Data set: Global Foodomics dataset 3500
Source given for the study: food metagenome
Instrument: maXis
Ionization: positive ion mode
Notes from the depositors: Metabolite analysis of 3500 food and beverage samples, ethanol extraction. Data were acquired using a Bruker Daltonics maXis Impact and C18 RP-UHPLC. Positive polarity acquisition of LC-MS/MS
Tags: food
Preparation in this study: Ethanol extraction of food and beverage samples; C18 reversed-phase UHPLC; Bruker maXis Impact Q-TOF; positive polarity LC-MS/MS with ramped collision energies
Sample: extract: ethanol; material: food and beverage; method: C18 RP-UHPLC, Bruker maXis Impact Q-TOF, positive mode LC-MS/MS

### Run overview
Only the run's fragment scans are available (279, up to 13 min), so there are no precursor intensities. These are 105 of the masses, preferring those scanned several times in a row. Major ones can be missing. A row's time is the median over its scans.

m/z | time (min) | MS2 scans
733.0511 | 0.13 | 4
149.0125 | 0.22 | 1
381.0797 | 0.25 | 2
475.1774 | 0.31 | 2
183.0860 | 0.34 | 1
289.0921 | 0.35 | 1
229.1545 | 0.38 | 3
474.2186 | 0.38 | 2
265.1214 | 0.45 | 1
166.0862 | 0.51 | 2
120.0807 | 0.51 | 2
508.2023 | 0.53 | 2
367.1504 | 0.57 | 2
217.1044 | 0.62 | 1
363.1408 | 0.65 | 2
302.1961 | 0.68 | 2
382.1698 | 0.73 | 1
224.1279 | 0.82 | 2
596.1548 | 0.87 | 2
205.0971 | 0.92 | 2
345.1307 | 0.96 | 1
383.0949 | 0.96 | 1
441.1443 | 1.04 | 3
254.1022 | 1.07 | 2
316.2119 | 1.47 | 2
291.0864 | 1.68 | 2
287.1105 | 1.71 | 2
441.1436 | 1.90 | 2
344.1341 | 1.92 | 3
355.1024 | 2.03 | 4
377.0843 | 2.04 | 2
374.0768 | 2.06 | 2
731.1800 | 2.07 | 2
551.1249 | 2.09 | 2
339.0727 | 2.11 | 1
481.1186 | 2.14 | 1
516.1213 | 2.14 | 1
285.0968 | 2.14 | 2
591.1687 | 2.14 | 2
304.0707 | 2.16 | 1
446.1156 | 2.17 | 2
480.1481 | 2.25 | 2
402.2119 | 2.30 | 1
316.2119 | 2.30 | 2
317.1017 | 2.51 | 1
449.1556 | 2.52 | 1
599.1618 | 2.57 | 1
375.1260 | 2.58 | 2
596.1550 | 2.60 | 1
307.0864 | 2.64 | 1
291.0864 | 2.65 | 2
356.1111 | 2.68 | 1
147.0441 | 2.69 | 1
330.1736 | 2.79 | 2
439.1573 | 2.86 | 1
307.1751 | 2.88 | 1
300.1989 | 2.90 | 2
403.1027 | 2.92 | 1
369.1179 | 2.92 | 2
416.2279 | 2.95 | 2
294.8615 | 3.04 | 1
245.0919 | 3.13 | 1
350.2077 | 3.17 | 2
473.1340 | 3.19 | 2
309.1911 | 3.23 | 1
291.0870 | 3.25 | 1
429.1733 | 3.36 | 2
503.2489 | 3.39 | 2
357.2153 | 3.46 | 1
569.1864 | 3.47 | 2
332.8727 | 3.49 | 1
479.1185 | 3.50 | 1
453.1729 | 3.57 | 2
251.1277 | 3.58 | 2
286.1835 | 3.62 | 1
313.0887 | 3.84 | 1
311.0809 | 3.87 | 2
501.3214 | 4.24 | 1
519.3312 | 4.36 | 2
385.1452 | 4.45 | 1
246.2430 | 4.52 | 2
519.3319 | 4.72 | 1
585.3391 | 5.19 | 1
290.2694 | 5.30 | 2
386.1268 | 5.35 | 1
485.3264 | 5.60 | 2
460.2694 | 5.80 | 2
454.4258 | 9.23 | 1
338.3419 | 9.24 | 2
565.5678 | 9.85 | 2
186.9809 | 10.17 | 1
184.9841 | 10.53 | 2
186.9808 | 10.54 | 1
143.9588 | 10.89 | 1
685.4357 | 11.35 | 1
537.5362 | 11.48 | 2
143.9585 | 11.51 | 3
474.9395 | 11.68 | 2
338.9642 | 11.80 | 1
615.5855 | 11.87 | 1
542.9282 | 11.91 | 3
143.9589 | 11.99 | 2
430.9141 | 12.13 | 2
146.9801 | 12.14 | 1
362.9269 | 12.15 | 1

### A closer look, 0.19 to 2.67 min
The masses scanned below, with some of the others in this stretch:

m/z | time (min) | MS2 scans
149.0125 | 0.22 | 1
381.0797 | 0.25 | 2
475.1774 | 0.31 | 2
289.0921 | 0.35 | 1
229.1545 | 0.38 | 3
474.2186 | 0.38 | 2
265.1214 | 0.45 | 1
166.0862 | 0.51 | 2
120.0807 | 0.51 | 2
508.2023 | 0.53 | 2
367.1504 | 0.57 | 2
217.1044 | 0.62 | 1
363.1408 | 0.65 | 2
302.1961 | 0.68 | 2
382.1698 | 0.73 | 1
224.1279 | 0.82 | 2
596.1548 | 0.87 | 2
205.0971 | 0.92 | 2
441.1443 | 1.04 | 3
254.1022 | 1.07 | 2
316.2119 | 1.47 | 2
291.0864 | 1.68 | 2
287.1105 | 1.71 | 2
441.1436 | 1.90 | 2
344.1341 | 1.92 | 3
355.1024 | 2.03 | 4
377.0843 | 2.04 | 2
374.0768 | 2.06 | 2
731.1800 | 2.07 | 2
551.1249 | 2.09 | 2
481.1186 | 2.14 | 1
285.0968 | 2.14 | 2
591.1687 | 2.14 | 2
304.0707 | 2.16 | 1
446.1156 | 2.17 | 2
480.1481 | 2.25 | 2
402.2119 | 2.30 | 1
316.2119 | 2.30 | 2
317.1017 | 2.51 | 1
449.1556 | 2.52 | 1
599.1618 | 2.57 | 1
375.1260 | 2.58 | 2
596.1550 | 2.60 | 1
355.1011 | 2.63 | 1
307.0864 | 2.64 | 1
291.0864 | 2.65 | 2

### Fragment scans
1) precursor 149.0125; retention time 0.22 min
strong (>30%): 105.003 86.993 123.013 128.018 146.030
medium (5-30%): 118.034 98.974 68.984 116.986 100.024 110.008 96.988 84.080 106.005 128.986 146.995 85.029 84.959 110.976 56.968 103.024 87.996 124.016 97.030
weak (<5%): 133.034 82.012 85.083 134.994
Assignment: Precursor loses CH4O to 116.986.

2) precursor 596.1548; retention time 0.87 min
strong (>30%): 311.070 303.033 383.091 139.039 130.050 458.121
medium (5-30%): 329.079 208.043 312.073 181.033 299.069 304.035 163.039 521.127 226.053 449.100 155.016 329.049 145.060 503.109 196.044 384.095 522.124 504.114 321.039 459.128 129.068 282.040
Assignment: Likely formula C25H29N3O12S ([M+H]+, ion C25H30N3O12S+).
Peak assignments: m/z 130.050 C5H8NO3+; m/z 139.039 C7H7O3+; m/z 145.060 C5H9N2O3+; m/z 155.016 C7H7O2S+; m/z 163.039 C9H7O3+; m/z 208.043 C10H10NO2S+; m/z 226.053 C10H12NO3S+; m/z 282.040 C15H8NO5+; m/z 303.033 C9H9N3O9+•; m/z 329.079 C13H17N2O6S+; m/z 449.100 C20H21N2O8S+; m/z 503.109 C20H25NO12S+•; m/z 504.114 C23H22NO12+ (loss of C2H8N2S); m/z 521.127 C22H23N3O12+•
Possible structures for C25H29N3O12S [M+H]+ (probability): 0.09 NC(CCC(=O)NC(CSc1c(C2Oc3cc(O)cc(O)c3CC2O)ccc(O)c1O)C(=O)NCC(=O)O)C(=O)O (in silico); 0.06 NC(CCC(=O)NC(CSc1cc(C2Oc3cc(O)cc(O)c3CC2O)cc(O)c1O)C(=O)NCC(=O)O)C(=O)O (in silico); 0.85 other

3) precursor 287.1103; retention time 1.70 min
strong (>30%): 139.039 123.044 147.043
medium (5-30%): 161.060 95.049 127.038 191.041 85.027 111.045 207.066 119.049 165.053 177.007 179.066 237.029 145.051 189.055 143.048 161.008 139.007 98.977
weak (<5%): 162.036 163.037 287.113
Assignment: Low-mass fragments fit 145.051 C7H5N4+, 123.044 C7H7O2+, 119.049 C8H7O+, 95.049 C6H7O+.

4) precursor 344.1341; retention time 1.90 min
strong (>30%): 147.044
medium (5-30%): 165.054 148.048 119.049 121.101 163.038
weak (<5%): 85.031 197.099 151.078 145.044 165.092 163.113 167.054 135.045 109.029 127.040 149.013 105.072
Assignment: [M+NH4]+ of C15H18O8; a weak lead is Coumaroyl Hexoside, O=C(C=Cc1ccc(O)cc1)OC1OC(CO)C(O)C(O)C1O or something close to it.
Peak assignments: m/z 119.049 C8H7O+; m/z 121.101 C9H13+; m/z 147.044 C9H7O2+; m/z 163.038 C9H7O3+; m/z 165.054 C9H9O3+

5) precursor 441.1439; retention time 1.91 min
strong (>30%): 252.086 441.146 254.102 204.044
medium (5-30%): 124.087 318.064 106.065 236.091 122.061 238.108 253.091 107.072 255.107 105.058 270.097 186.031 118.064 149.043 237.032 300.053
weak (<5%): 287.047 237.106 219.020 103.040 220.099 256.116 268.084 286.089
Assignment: Low-mass fragments fit 124.087 C6H10N3+, 106.065 C7H8N+.

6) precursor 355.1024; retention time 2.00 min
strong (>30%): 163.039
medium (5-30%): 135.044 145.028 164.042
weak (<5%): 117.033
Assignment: [M+H]+, C16H18O9, O=C(C=Cc1ccc(O)c(O)c1)OC1CC(O)(C(=O)O)CC(O)C1O, Chlorogenic Acid [level 2] Alternative with the same formula: Cryptochlorogenic acid (O=C(C=Cc1ccc(O)c(O)c1)OC1C(O)CC(O)(C(=O)O)CC1O).
Peak assignments: m/z 117.033 C8H5O+; m/z 135.044 C8H7O2+; m/z 145.028 C9H5O2+; m/z 163.039 C9H7O3+

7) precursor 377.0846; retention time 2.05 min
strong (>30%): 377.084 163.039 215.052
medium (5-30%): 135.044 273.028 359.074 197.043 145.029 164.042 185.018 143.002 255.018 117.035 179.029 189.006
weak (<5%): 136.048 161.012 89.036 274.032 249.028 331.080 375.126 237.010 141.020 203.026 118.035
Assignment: Appears at about the same time as scan 6, and together they fit one molecule, C16H18O9, as [M+H]+ there and [M+Na]+ here. Tentatively Chlorogenic Acid, O=C(C=Cc1ccc(O)c(O)c1)OC1CC(O)(C(=O)O)CC(O)C1O (C16H18O9, [M+Na]+).
Peak assignments: m/z 135.044 C8H7O2+; m/z 145.029 C9H5O2+; m/z 163.039 C9H7O3+; m/z 215.052 C7H12NaO6+; m/z 359.074 C16H16NaO8+ (loss of H2O); m/z 377.084 C16H18NaO9+ (precursor)
Possible structures for C16H18O9 [M+Na]+ (probability): 0.55 Chlorogenic Acid, O=C(C=Cc1ccc(O)c(O)c1)OC1CC(O)(C(=O)O)CC(O)C1O; 0.13 Cryptochlorogenic acid, O=C(C=Cc1ccc(O)c(O)c1)OC1C(O)CC(O)(C(=O)O)CC1O; 0.05 1-Caffeoylquinic acid, O=C(C=Cc1ccc(O)c(O)c1)OC1(C(=O)O)CC(O)C(O)C(O)C1; 0.27 other

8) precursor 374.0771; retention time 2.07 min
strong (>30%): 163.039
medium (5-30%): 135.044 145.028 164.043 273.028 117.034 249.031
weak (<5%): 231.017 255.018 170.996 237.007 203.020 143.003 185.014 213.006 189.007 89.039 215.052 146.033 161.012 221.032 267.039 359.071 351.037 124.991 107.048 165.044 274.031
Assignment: Not annotated.

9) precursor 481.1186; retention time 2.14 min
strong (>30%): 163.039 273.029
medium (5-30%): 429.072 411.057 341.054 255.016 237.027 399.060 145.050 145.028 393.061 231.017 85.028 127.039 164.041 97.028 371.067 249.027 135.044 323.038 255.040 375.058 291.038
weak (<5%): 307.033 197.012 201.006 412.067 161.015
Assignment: Low-mass fragments fit 145.050 C6H9O4+, 127.039 C6H7O3+, 97.028 C5H5O2+.

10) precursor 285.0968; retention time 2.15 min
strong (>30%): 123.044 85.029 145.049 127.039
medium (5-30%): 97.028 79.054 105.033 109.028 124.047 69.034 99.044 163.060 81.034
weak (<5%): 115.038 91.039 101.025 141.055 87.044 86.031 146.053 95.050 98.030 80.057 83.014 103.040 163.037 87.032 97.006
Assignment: Likely Benzoyl-beta-D-glucoside, O=C(OC1OC(CO)C(O)C(O)C1O)c1ccccc1 or a close isomer (C13H16O7, [M+H]+).
Peak assignments: m/z 69.034 C4H5O+; m/z 79.054 C6H7+; m/z 81.034 C5H5O+; m/z 85.029 C4H5O2+; m/z 91.039 C3H7O3+; m/z 97.028 C5H5O2+; m/z 99.044 C5H7O2+; m/z 105.033 C7H5O+; m/z 109.028 C6H5O2+; m/z 115.038 C5H7O3+; m/z 123.044 C7H7O2+; m/z 127.039 C6H7O3+; m/z 145.049 C6H9O4+; m/z 163.060 C6H11O5+

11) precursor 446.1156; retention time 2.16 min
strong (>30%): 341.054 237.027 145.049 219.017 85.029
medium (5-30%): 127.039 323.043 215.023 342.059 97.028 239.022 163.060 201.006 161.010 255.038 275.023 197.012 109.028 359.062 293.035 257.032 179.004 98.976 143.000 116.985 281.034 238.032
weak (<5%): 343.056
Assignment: Low-mass fragments fit 163.060 C6H11O5+, 127.039 C6H7O3+, 109.028 C6H5O2+, 97.028 C5H5O2+, 85.029 C4H5O2+.

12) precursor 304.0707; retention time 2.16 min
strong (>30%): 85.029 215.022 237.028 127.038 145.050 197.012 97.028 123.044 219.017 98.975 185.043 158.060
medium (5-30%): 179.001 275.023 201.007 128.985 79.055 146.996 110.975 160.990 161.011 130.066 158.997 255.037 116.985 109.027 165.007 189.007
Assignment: Reads as metal adduct ion.

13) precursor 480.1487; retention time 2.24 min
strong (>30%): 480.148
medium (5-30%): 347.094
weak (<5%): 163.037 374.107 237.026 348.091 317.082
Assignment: Likely amygdalin, N#CC(OC1OC(COC2OC(CO)C(O)C(O)C2O)C(O)C(O)C1O)c1ccccc1 or a close isomer (C20H27NO11, [M+Na]+).
Peak assignments: m/z 163.037 C7H8NaO3+; m/z 237.026 C10H7NO6+•; m/z 347.094 C12H20NaO10+; m/z 348.091 C13H18NO10+; m/z 374.107 C15H20NO10+; m/z 480.148 C20H27NNaO11+ (precursor)
Possible structures for C20H27NO11 [M+Na]+ (probability): 0.13 amygdalin, N#CC(OC1OC(COC2OC(CO)C(O)C(O)C2O)C(O)C(O)C1O)c1ccccc1; 0.87 other

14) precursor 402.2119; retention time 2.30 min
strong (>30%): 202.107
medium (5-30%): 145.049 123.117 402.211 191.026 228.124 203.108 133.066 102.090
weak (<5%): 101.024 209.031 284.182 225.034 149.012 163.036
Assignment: Likely formula C19H31NO8 ([M+H]+, ion C19H32NO8+).
Peak assignments: m/z 101.024 C4H5O3+; m/z 102.090 C5H12NO+; m/z 123.117 C9H15+; m/z 133.066 C9H9O+; m/z 145.049 C6H9O4+; m/z 202.107 C9H16NO4+; m/z 402.211 C19H32NO8+ (precursor)
Possible structures for C19H31NO8 [M+H]+ (probability): 0.22 CC1(C)CC(OC(=O)CCC(=O)O)CC(C)(C)N1CCOC(=O)CCC(=O)O (in silico); 0.78 other

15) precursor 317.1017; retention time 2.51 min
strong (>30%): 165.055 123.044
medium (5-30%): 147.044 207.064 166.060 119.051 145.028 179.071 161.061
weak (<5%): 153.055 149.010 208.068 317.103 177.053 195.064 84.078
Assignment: Likely formula C17H16O6 ([M+H]+, ion C17H17O6+). A better scan would help confirm this.
Peak assignments: m/z 123.044 C7H7O2+; m/z 145.028 C9H5O2+; m/z 147.044 C9H7O2+; m/z 153.055 C8H9O3+; m/z 165.055 C9H9O3+; m/z 317.103 C17H17O6+ (precursor)

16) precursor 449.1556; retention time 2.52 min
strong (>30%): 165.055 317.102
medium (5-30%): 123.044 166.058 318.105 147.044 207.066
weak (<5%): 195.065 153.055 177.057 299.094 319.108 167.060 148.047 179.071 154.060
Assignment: Formula candidates: C21H25N2O9+ 0.90. Top candidate: [M+H]+ of C21H24N2O9. If C21H25N2O9+: fragments: 317.102 C17H17O6+, 195.065 C10H11O4+, 165.055 C9H9O3+, 147.044 C9H7O2+, 123.044 C7H7O2+.

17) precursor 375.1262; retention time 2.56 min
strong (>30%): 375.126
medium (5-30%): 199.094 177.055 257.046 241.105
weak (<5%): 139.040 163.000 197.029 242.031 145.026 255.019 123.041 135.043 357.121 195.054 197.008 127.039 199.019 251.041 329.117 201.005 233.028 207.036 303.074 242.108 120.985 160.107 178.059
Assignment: Likely formula C14H24O10 ([M+Na]+, ion C14H24NaO10+). A better scan would help confirm this.
Peak assignments: m/z 123.041 C5H8NaO2+; m/z 127.039 C6H7O3+; m/z 139.040 C7H7O3+; m/z 177.055 C10H9O3+; m/z 197.008 C8H5O6+; m/z 197.029 C5H9O8+; m/z 199.094 C8H16NaO4+; m/z 233.028 C6H10NaO8+; m/z 241.105 C10H18NaO5+; m/z 375.126 C14H24NaO10+ (precursor)

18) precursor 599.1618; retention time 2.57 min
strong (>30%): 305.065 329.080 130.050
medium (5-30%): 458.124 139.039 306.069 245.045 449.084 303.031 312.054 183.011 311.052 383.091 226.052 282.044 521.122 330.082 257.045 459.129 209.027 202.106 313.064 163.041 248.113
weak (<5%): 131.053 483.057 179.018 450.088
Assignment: Likely formula C26H30O16 ([M+H]+, ion C26H31O16+). A better scan would help confirm this.
Peak assignments: m/z 139.039 C7H7O3+; m/z 179.018 C5H7O7+; m/z 245.045 C13H9O5+; m/z 257.045 C14H9O5+; m/z 305.065 C15H13O7+; m/z 329.080 C21H13O4+
Possible structures for C26H30O16 [M+H]+ (probability): 0.11 O=C1C(OC2OC(COC3OCC(O)C(O)C3O)C(O)C(O)C2O)=C(c2ccc(O)c(O)c2)OC2C=C(O)C=C(O)C12; 0.09 OCC1OC(OC2=Cc3c(O)cc(O)cc3OC2c2cc(O)c(O)c(O)c2)C(OC2OCC(O)C(O)C2O)C(O)C1O; 0.80 other

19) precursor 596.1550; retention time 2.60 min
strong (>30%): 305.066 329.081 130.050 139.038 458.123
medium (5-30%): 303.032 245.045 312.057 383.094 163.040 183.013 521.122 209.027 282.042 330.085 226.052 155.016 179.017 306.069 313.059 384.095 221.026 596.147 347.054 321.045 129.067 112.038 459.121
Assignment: Precursor loses C2H5NO2 to 521.122. Low-mass fragments fit 139.038 C7H7O3+, 130.050 C5H8NO3+.

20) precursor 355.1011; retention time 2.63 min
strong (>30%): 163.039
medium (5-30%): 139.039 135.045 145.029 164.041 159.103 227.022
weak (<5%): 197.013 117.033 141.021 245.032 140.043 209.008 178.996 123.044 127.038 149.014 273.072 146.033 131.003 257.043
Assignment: [M+H]+ of C16H18O9, probably Chlorogenic Acid, O=C(C=Cc1ccc(O)c(O)c1)OC1CC(O)(C(=O)O)CC(O)C1O.
Peak assignments: m/z 135.045 C8H7O2+; m/z 139.039 C7H7O3+; m/z 145.029 C9H5O2+; m/z 163.039 C9H7O3+ caffeoyl acylium
Possible structures for C16H18O9 [M+H]+ (probability): 0.83 Chlorogenic Acid, O=C(C=Cc1ccc(O)c(O)c1)OC1CC(O)(C(=O)O)CC(O)C1O; 0.04 Cryptochlorogenic acid, O=C(C=Cc1ccc(O)c(O)c1)OC1C(O)CC(O)(C(=O)O)CC1O; 0.13 other

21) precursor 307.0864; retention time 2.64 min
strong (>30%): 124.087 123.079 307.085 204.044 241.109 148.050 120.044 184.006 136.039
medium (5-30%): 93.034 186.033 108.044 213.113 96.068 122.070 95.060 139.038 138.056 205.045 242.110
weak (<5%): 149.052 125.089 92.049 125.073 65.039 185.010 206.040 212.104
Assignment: [M+H]+ of C13H14N4O3S, probably Cc1cc(C)nc(NS(=O)(=O)c2ccc(NC=O)cc2)n1. Likely class: Benzene and substituted derivatives.
Peak assignments: m/z 92.049 C6H6N+; m/z 93.034 C6H5O+; m/z 95.060 C5H7N2+; m/z 108.044 C6H6NO+; m/z 120.044 C7H6NO+; m/z 123.079 C6H9N3+•; m/z 124.087 C6H10N3+; m/z 136.039 C7H6NO2+; m/z 139.038 C7H7O3+; m/z 148.050 C7H6N3O+; m/z 184.006 C7H6NO3S+; m/z 186.033 C6H8N3O2S+; m/z 204.044 C6H10N3O3S+; m/z 213.113 C12H13N4+ (loss of CH2O3S); m/z 241.109 C13H13N4O+ (loss of H2O2S); m/z 307.085 C13H15N4O3S+ (precursor)
Possible structures for C13H14N4O3S [M+H]+ (probability): 0.72 Cc1cc(C)nc(NS(=O)(=O)c2ccc(NC=O)cc2)n1; 0.28 other

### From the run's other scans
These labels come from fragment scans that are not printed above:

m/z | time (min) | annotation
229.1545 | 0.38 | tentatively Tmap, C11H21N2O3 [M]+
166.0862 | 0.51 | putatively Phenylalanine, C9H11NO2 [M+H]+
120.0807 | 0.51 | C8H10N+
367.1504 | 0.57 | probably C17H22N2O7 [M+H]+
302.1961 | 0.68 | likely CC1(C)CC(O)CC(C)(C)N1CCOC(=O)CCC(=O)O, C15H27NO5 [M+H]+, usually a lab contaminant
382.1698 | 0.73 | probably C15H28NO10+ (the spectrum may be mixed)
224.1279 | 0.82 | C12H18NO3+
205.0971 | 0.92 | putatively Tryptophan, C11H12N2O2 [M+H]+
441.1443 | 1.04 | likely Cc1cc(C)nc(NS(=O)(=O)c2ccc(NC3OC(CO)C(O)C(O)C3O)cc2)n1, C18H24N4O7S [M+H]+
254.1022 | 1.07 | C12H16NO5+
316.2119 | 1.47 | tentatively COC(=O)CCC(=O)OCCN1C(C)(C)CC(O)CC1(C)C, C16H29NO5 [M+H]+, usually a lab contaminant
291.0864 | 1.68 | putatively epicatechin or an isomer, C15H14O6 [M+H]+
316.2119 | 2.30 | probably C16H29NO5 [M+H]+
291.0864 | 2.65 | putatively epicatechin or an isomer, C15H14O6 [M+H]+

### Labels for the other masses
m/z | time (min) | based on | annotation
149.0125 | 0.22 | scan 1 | not assigned
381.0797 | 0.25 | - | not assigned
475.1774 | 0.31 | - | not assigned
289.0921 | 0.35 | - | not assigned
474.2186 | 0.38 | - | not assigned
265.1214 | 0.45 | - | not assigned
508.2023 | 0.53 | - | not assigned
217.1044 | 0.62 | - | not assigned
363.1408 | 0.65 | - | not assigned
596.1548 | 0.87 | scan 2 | probably C25H29N3O12S [M+H]+
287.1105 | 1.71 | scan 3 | not assigned
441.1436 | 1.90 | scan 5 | not assigned
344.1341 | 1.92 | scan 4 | tentatively Coumaroyl Hexoside or an isomer, C15H18O8 [M+NH4]+
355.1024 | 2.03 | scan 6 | putatively Chlorogenic Acid or an isomer, C16H18O9 [M+H]+
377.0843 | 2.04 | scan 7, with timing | probably [M+Na]+ of the molecule that gives 355.1024 (putatively Chlorogenic Acid or an isomer)
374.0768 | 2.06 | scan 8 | not assigned
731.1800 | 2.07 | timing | probably [2M+Na]+ of the molecule that gives 355.1024 (putatively Chlorogenic Acid or an isomer)
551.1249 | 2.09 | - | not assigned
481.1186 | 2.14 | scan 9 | not assigned
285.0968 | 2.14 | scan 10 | likely Benzoyl-beta-D-glucoside or an isomer, C13H16O7 [M+H]+
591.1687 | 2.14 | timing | probably [2M+Na]+ of the molecule that gives 285.0968 (likely Benzoyl-beta-D-glucoside or an isomer)
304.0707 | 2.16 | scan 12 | probably a metal adduct ion
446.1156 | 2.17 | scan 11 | not assigned
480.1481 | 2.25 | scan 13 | likely amygdalin or an isomer, C20H27NO11 [M+Na]+
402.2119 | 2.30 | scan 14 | probably C19H31NO8 [M+H]+
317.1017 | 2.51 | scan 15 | probably C17H16O6 [M+H]+
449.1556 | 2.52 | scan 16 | not assigned
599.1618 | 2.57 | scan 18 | probably C26H30O16 [M+H]+
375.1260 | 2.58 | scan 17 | probably C14H24O10 [M+Na]+
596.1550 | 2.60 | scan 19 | not assigned
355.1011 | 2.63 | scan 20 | likely Chlorogenic Acid, C16H18O9 [M+H]+
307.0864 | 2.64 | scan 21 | likely Cc1cc(C)nc(NS(=O)(=O)c2ccc(NC=O)cc2)n1, C13H14N4O3S [M+H]+

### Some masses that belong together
- At 2.03 min, 3 masses probably come from one molecule, putatively Chlorogenic Acid or an isomer (C16H18O9): 355.1024 [M+H]+, 377.0843 [M+Na]+ and 731.1800 [2M+Na]+.
- At 2.14 min, 2 masses probably come from one molecule, likely Benzoyl-beta-D-glucoside or an isomer (C13H16O7): 285.0968 [M+H]+ and 591.1687 [2M+Na]+.